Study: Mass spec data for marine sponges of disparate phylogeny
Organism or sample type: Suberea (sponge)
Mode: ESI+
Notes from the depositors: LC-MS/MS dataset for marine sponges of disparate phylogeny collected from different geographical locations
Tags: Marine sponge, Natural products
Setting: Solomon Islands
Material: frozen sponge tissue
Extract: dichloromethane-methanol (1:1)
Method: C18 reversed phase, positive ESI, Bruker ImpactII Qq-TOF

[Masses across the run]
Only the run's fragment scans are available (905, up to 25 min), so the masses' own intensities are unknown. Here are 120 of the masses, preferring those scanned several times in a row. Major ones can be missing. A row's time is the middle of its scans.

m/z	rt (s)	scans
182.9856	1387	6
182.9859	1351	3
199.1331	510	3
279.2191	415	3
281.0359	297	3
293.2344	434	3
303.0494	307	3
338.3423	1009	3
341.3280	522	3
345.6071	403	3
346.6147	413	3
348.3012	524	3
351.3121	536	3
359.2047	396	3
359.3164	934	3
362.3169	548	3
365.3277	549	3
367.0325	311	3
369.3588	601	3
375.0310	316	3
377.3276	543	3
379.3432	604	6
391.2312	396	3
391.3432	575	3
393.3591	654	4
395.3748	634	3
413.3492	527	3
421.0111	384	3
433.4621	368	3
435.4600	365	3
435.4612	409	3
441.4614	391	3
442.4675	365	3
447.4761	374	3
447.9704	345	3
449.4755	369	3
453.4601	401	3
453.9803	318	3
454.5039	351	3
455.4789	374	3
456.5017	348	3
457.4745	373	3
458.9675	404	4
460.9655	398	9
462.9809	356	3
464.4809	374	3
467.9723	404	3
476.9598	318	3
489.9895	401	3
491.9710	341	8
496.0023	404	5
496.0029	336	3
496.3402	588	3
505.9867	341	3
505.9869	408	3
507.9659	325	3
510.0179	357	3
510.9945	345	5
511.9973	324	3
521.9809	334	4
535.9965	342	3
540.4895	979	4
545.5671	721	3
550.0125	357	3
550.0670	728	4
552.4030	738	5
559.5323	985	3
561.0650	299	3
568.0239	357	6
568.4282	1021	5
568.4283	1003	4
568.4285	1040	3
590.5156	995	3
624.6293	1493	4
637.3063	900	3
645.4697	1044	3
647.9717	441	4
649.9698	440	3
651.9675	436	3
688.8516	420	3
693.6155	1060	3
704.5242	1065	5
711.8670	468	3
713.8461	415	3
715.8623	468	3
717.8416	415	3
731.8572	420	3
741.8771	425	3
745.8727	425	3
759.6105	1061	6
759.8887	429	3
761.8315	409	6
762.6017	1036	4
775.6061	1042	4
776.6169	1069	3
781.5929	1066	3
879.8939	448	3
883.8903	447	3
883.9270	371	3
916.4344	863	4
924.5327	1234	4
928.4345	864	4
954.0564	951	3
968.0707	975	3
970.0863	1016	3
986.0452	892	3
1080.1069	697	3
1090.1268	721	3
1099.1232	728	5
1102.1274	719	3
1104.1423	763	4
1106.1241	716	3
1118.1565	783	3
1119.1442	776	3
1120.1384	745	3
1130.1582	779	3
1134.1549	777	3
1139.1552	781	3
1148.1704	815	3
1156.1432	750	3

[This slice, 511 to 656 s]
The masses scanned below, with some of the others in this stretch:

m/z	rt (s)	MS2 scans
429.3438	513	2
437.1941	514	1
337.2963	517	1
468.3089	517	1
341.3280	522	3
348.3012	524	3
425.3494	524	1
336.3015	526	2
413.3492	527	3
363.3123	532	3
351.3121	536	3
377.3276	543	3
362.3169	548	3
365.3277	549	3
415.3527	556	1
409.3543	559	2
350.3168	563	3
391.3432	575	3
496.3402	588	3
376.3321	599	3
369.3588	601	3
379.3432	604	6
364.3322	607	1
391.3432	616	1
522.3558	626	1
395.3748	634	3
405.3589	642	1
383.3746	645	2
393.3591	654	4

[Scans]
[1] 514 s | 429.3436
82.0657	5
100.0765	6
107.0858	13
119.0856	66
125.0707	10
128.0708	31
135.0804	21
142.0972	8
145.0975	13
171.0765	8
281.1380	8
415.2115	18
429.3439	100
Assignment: Ion C22H45N4O4+, likely [M+H]+ of C22H44N4O4; structure open. (p = 0.89). Class: Carboxylic acids and derivatives.
Fragment ions: m/z 82.0657 C5H8N+ | m/z 100.0765 C5H10NO+ | m/z 107.0858 C8H11+ | m/z 119.0856 C9H11+ | m/z 125.0707 C6H9N2O+ | m/z 128.0708 C6H10NO2+ | m/z 135.0804 C9H11O+ | m/z 142.0972 C6H12N3O+ | m/z 145.0975 C6H13N2O2+ | m/z 171.0765 C7H11N2O3+ | m/z 429.3439 C22H45N4O4+ (precursor)

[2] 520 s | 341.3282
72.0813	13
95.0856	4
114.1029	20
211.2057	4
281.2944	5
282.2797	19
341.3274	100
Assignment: Ion C19H41N4O+, likely [M+H]+ of C19H40N4O; structure open. (p = 0.98).
Fragment ions: m/z 72.0813 C4H10N+ | m/z 95.0856 C7H11+ | m/z 114.1029 C5H12N3+ | m/z 211.2057 C14H27O+ | m/z 282.2797 C18H36NO+ (CH5N3 lost) | m/z 341.3274 C19H41N4O+ (precursor)
Possible structures for C19H40N4O [M+H]+ (probability): N-[4-(diaminomethylideneamino)butyl]tetradecanamide, CCCCCCCCCCCCCC(=O)NCCCCN=C(N)N 22% | other 78%

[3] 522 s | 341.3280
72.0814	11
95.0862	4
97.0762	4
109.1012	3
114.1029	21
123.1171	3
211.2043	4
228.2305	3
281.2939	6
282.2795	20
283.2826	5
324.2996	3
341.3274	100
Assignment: Ion C19H41N4O+, likely [M+H]+ of C19H40N4O; structure open. (p = 0.96).
Fragment ions: m/z 72.0814 C4H10N+ | m/z 95.0862 C7H11+ | m/z 97.0762 C5H9N2+ | m/z 109.1012 C8H13+ | m/z 114.1029 C5H12N3+ | m/z 123.1171 C9H15+ | m/z 282.2795 C18H36NO+ (CH5N3 lost) | m/z 341.3274 C19H41N4O+ (precursor)
Possible structures for C19H40N4O [M+H]+ (probability): N-[4-(diaminomethylideneamino)butyl]tetradecanamide, CCCCCCCCCCCCCC(=O)NCCCCN=C(N)N 21% | other 79%

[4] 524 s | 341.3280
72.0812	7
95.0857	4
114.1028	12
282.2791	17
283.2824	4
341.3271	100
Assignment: Ion C19H41N4O+, likely [M+H]+ of C19H40N4O; structure open. (p = 0.99).
Fragment ions: m/z 72.0812 C4H10N+ | m/z 95.0857 C7H11+ | m/z 114.1028 C5H12N3+ | m/z 282.2791 C18H36NO+ (CH5N3 lost) | m/z 341.3271 C19H41N4O+ (precursor)
Possible structures for C19H40N4O [M+H]+ (probability): N-[4-(diaminomethylideneamino)butyl]tetradecanamide, CCCCCCCCCCCCCC(=O)NCCCCN=C(N)N 22% | other 78%

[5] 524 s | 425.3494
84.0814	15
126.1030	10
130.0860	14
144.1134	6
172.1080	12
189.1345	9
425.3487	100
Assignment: Ion C23H45N4O3+, likely [M+H]+ of C23H44N4O3; structure open. (p = 0.76). Class: Carboxylic acids and derivatives.
Fragment ions: m/z 84.0814 C5H10N+ | m/z 126.1030 C6H12N3+ | m/z 130.0860 C6H12NO2+ | m/z 144.1134 C6H14N3O+ | m/z 172.1080 C7H14N3O2+ | m/z 189.1345 C7H17N4O2+ | m/z 425.3487 C23H45N4O3+ (precursor)

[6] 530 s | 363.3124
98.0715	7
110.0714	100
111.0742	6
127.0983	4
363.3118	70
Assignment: Tentative composition C21H39N4O+. (p = 0.55).
Fragment ions: m/z 98.0715 C4H8N3+ | m/z 110.0714 C5H8N3+ | m/z 363.3118 C21H39N4O+ (precursor)
Possible structures for C21H38N4O [M+H]+ (probability): CCCCCCC=CCCCCCCCC(=O)NCCc1cnc(N)[nH]1 (in silico) 12% | other 88%

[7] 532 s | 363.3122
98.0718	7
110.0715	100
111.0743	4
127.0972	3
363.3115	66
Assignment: Tentative composition C21H39N4O+. (p = 0.55).
Fragment ions: m/z 98.0718 C4H8N3+ | m/z 110.0715 C5H8N3+ | m/z 363.3115 C21H39N4O+ (precursor)
Possible structures for C21H38N4O [M+H]+ (probability): CCCCCCC=CCCCCCCCC(=O)NCCc1cnc(N)[nH]1 (in silico) 12% | other 88%

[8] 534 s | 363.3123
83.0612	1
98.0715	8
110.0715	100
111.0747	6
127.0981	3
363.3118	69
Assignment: Tentative composition C21H39N4O+. (p = 0.55).
Fragment ions: m/z 98.0715 C4H8N3+ | m/z 110.0715 C5H8N3+ | m/z 363.3118 C21H39N4O+ (precursor)
Possible structures for C21H38N4O [M+H]+ (probability): CCCCCCC=CCCCCCCCC(=O)NCCc1cnc(N)[nH]1 (in silico) 12% | other 88%

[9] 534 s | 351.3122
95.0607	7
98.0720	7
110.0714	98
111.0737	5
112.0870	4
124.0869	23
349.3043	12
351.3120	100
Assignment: Tentative composition C20H39N4O+. (p = 0.70).
Fragment ions: m/z 95.0607 C5H7N2+ | m/z 98.0720 C4H8N3+ | m/z 110.0714 C5H8N3+ | m/z 112.0870 C5H10N3+ | m/z 124.0869 C6H10N3+ | m/z 351.3120 C20H39N4O+ (precursor)

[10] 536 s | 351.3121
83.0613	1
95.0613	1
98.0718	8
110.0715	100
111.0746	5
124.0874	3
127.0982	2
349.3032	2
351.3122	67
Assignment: Tentative composition C20H39N4O+. (p = 0.70).
Fragment ions: m/z 98.0718 C4H8N3+ | m/z 110.0715 C5H8N3+ | m/z 351.3122 C20H39N4O+ (precursor)

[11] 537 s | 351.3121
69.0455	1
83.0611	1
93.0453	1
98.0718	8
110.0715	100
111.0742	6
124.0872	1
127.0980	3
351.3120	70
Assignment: Tentative composition C20H39N4O+. (p = 0.70).
Fragment ions: m/z 98.0718 C4H8N3+ | m/z 110.0715 C5H8N3+ | m/z 351.3120 C20H39N4O+ (precursor)

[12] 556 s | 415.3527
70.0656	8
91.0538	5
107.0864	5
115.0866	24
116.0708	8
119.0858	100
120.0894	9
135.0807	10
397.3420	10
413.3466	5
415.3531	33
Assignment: Ion C23H47N2O4+, likely [M+H]+ of C23H46N2O4; structure open. A better scan would help confirm this. (p = 0.71).
Fragment ions: m/z 70.0656 C4H8N+ | m/z 91.0538 C7H7+ | m/z 107.0864 C8H11+ | m/z 115.0866 C5H11N2O+ | m/z 116.0708 C5H10NO2+ | m/z 119.0858 C9H11+ | m/z 135.0807 C9H11O+
Possible structures for C23H46N2O4 [M+H]+ (probability): 3-hydroxyoctadecanoyl ornithine, CCCCCCCCCCCCCCCC(O)CC(=O)NC(CCCN)C(=O)O 15% | other 85%

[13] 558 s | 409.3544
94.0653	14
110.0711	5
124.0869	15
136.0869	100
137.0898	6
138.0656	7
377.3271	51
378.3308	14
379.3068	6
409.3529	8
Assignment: Tentative composition C23H45N4O2+. (p = 0.53).
Fragment ions: m/z 94.0653 C6H8N+ | m/z 110.0711 C5H8N3+ | m/z 124.0869 C6H10N3+ | m/z 136.0869 C7H10N3+ | m/z 138.0656 C6H8N3O+ | m/z 379.3068 C21H39N4O2+ (C2H6 lost) | m/z 409.3529 C23H45N4O2+ (precursor)

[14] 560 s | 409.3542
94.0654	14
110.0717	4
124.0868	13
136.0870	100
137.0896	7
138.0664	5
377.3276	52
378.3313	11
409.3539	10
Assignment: Tentative composition C23H45N4O2+. (p = 0.53).
Fragment ions: m/z 94.0654 C6H8N+ | m/z 110.0717 C5H8N3+ | m/z 124.0868 C6H10N3+ | m/z 136.0870 C7H10N3+ | m/z 138.0664 C6H8N3O+ | m/z 377.3276 C22H41N4O+ (CH4O lost) | m/z 409.3539 C23H45N4O2+ (precursor)

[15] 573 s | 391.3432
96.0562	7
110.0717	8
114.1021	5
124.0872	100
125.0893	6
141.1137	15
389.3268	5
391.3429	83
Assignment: Tentative composition C23H43N4O+. (p = 0.65).
Fragment ions: m/z 96.0562 C4H6N3+ | m/z 110.0717 C5H8N3+ | m/z 114.1021 C5H12N3+ | m/z 124.0872 C6H10N3+ | m/z 141.1137 C6H13N4+ | m/z 391.3429 C23H43N4O+ (precursor)
Possible structures for C23H42N4O [M+H]+ (probability): CCCCCCC=CCCCCCCCCC(=O)NCCCc1cnc(N)[nH]1 (in silico) 14% | other 86%

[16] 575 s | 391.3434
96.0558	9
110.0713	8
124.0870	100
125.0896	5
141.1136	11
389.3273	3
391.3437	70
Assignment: Tentative composition C23H43N4O+. (p = 0.65).
Fragment ions: m/z 96.0558 C4H6N3+ | m/z 110.0713 C5H8N3+ | m/z 124.0870 C6H10N3+ | m/z 141.1136 C6H13N4+ | m/z 391.3437 C23H43N4O+ (precursor)
Possible structures for C23H42N4O [M+H]+ (probability): CCCCCCC=CCCCCCCCCC(=O)NCCCc1cnc(N)[nH]1 (in silico) 14% | other 86%

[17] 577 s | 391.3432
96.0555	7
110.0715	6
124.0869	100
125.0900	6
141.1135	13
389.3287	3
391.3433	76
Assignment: Tentative composition C23H43N4O+. (p = 0.65).
Fragment ions: m/z 96.0555 C4H6N3+ | m/z 110.0715 C5H8N3+ | m/z 124.0869 C6H10N3+ | m/z 141.1135 C6H13N4+ | m/z 391.3433 C23H43N4O+ (precursor)
Possible structures for C23H42N4O [M+H]+ (probability): CCCCCCC=CCCCCCCCCC(=O)NCCCc1cnc(N)[nH]1 (in silico) 14% | other 86%

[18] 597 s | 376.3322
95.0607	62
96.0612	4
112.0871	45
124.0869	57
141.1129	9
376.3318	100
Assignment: A weak lead: FA 18:1 amide of histamine, C23H41N3O, [M+H]+. (p = 0.65).
Fragment ions: m/z 95.0607 C5H7N2+ | m/z 112.0871 C5H10N3+ | m/z 124.0869 C6H10N3+ | m/z 376.3318 C23H42N3O+ (precursor)

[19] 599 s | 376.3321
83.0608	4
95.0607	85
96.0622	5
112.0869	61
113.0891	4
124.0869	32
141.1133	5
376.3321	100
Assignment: A weak lead: FA 18:1 amide of histamine, C23H41N3O, [M+H]+. (p = 0.63).
Fragment ions: m/z 83.0608 C4H7N2+ | m/z 95.0607 C5H7N2+ | m/z 112.0869 C5H10N3+ | m/z 124.0869 C6H10N3+ | m/z 376.3321 C23H42N3O+ (precursor)

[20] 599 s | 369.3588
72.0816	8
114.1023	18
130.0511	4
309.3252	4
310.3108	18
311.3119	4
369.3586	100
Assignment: [M+H]+ of C21H44N4O; a weak lead is N-[4-(diaminomethylideneamino)butyl]hexadecanamide, CCCCCCCCCCCCCCCC(=O)NCCCCN=C(N)N or something close to it. (p = 0.64).
Fragment ions: m/z 72.0816 C4H10N+ | m/z 114.1023 C5H12N3+ | m/z 310.3108 C20H40NO+ (CH5N3 lost) | m/z 369.3586 C21H45N4O+ (precursor)
Possible structures for C21H44N4O [M+H]+ (probability): N-[4-(diaminomethylideneamino)butyl]hexadecanamide, CCCCCCCCCCCCCCCC(=O)NCCCCN=C(N)N 47% | other 53%

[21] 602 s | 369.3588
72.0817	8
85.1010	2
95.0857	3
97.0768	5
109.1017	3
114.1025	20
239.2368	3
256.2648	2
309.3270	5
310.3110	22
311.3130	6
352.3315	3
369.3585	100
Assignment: Ion C21H45N4O+, likely [M+H]+ of C21H44N4O; structure open. (p = 0.95). Class: Carboximidic acids and derivatives.
Fragment ions: m/z 72.0817 C4H10N+ | m/z 85.1010 C6H13+ | m/z 95.0857 C7H11+ | m/z 97.0768 C5H9N2+ | m/z 109.1017 C8H13+ | m/z 114.1025 C5H12N3+ | m/z 239.2368 C16H31O+ | m/z 256.2648 C16H34NO+ | m/z 309.3270 C20H41N2+ (CH4N2O lost) | m/z 310.3110 C20H40NO+ (CH5N3 lost) | m/z 369.3585 C21H45N4O+ (precursor)

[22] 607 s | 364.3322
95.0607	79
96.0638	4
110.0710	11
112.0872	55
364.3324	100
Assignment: Ion C22H42N3O+, likely [M+H]+ of C22H41N3O; structure open. (p = 0.99).
Fragment ions: m/z 95.0607 C5H7N2+ | m/z 110.0710 C5H8N3+ | m/z 112.0872 C5H10N3+ | m/z 364.3324 C22H42N3O+ (precursor)

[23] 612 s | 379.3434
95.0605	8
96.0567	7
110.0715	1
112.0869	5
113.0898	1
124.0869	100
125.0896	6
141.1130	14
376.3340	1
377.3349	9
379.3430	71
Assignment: Ion C22H43N4O+, likely [M+H]+ of C22H42N4O; structure open. (p = 0.97). Class: Fatty Acyls.
Fragment ions: m/z 95.0605 C5H7N2+ | m/z 96.0567 C4H6N3+ | m/z 112.0869 C5H10N3+ | m/z 124.0869 C6H10N3+ | m/z 141.1130 C6H13N4+ | m/z 379.3430 C22H43N4O+ (precursor)
Possible structures for C22H42N4O [M+H]+ (probability): CCCCCCCCCCCCCCCC(=O)NCCCc1cnc(N)[nH]1 (in silico) 20% | other 80%

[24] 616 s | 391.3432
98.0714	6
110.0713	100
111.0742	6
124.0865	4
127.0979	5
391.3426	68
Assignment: Ion C23H43N4O+, likely [M+H]+ of C23H42N4O; structure open. (p = 0.93).
Fragment ions: m/z 98.0714 C4H8N3+ | m/z 110.0713 C5H8N3+ | m/z 127.0979 C5H11N4+ | m/z 391.3426 C23H43N4O+ (precursor)
Possible structures for C23H42N4O [M+H]+ (probability): CCCCCCCCC=CCCCCCCCC(=O)NCCc1cnc(N)[nH]1 (in silico) 18% | other 82%

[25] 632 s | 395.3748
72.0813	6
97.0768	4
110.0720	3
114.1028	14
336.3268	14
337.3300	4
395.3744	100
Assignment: Tentative formulas, best first: C23H47N4O+ 0.67. The first would be C23H46N4O as [M+H]+. Assuming C23H47N4O+: fragment formulas: 336.3268 C22H42NO+, 114.1028 C5H12N3+, 110.0720 C5H8N3+, 97.0768 C5H9N2+, 72.0813 C4H10N+. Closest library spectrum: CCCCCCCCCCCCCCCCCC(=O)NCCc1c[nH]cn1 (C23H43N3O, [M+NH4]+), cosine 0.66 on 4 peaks; too weak to name it.

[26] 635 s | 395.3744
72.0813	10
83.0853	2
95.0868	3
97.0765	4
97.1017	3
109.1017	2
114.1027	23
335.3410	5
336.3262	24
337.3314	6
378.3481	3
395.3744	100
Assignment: Ion C23H47N4O+, likely [M+H]+ of C23H46N4O; structure open. (p = 0.95).
Fragment ions: m/z 72.0813 C4H10N+ | m/z 83.0853 C6H11+ | m/z 95.0868 C7H11+ | m/z 97.0765 C5H9N2+ | m/z 97.1017 C7H13+ | m/z 109.1017 C8H13+ | m/z 114.1027 C5H12N3+ | m/z 336.3262 C22H42NO+ (CH5N3 lost) | m/z 378.3481 C23H44N3O+ (NH3 lost) | m/z 395.3744 C23H47N4O+ (precursor)

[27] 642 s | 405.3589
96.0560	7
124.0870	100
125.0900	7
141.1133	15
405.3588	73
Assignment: Ion C24H45N4O+, likely [M+H]+ of C24H44N4O; structure open. (p = 0.98).
Fragment ions: m/z 96.0560 C4H6N3+ | m/z 124.0870 C6H10N3+ | m/z 141.1133 C6H13N4+ | m/z 405.3588 C24H45N4O+ (precursor)
Possible structures for C24H44N4O [M+H]+ (probability): CCCCCCCCC=CCCCCCCCC(=O)NCCCc1cnc(N)[nH]1 (in silico) 20% | other 80%

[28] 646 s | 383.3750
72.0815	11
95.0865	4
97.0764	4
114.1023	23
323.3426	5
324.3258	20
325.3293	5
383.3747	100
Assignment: Ion C22H47N4O+, likely [M+H]+ of C22H46N4O; structure open. (p = 0.99).
Fragment ions: m/z 72.0815 C4H10N+ | m/z 95.0865 C7H11+ | m/z 97.0764 C5H9N2+ | m/z 114.1023 C5H12N3+ | m/z 323.3426 C21H43N2+ (CH4N2O lost) | m/z 383.3747 C22H47N4O+ (precursor)
Possible structures for C22H46N4O [M+H]+ (probability): CCCCCCCCCCCCCCCCC(=O)NCCCCNC(=N)N (in silico) 16% | other 84%

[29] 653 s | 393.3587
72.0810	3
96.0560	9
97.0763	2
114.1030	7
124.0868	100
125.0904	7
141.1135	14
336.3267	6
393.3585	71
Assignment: Ion C23H45N4O+, likely [M+H]+ of C23H44N4O; structure open. (p = 0.97).
Fragment ions: m/z 96.0560 C4H6N3+ | m/z 114.1030 C5H12N3+ | m/z 124.0868 C6H10N3+ | m/z 141.1135 C6H13N4+ | m/z 336.3267 C22H42NO+ (CH3N3 lost) | m/z 393.3585 C23H45N4O+ (precursor)
Possible structures for C23H44N4O [M+H]+ (probability): CCCCCCCCCCCCCCCCC(=O)NCCCc1cnc(N)[nH]1 (in silico) 22% | other 78%

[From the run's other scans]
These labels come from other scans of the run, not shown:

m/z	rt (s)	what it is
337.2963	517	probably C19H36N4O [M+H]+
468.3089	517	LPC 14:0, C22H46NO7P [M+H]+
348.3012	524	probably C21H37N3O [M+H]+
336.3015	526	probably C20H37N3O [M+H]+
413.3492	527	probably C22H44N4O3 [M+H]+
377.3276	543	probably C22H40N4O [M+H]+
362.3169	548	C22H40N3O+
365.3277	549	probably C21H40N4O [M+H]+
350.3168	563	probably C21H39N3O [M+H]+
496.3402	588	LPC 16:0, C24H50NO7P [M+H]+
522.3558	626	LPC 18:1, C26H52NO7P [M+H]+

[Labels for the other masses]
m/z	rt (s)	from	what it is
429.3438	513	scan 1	probably C22H44N4O4 [M+H]+
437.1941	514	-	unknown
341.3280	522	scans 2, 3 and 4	probably C19H40N4O [M+H]+
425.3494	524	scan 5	probably C23H44N4O3 [M+H]+
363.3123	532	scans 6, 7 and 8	tentatively C21H39N4O+
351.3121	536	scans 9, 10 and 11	tentatively C20H39N4O+
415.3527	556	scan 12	probably C23H46N2O4 [M+H]+
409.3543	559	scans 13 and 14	tentatively C23H45N4O2+
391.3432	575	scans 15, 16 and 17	tentatively C23H43N4O+
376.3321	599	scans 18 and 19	tentatively FA 18:1 amide of histamine, C23H41N3O [M+H]+
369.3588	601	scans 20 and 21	tentatively N-[4-(diaminomethylideneamino)butyl]hexadecanamide or an isomer, C21H44N4O [M+H]+
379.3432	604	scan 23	probably C22H42N4O [M+H]+
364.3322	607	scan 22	probably C22H41N3O [M+H]+
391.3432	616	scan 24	probably C23H42N4O [M+H]+
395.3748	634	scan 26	probably C23H46N4O [M+H]+
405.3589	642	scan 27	probably C24H44N4O [M+H]+
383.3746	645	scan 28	probably C22H46N4O [M+H]+
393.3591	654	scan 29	probably C23H44N4O [M+H]+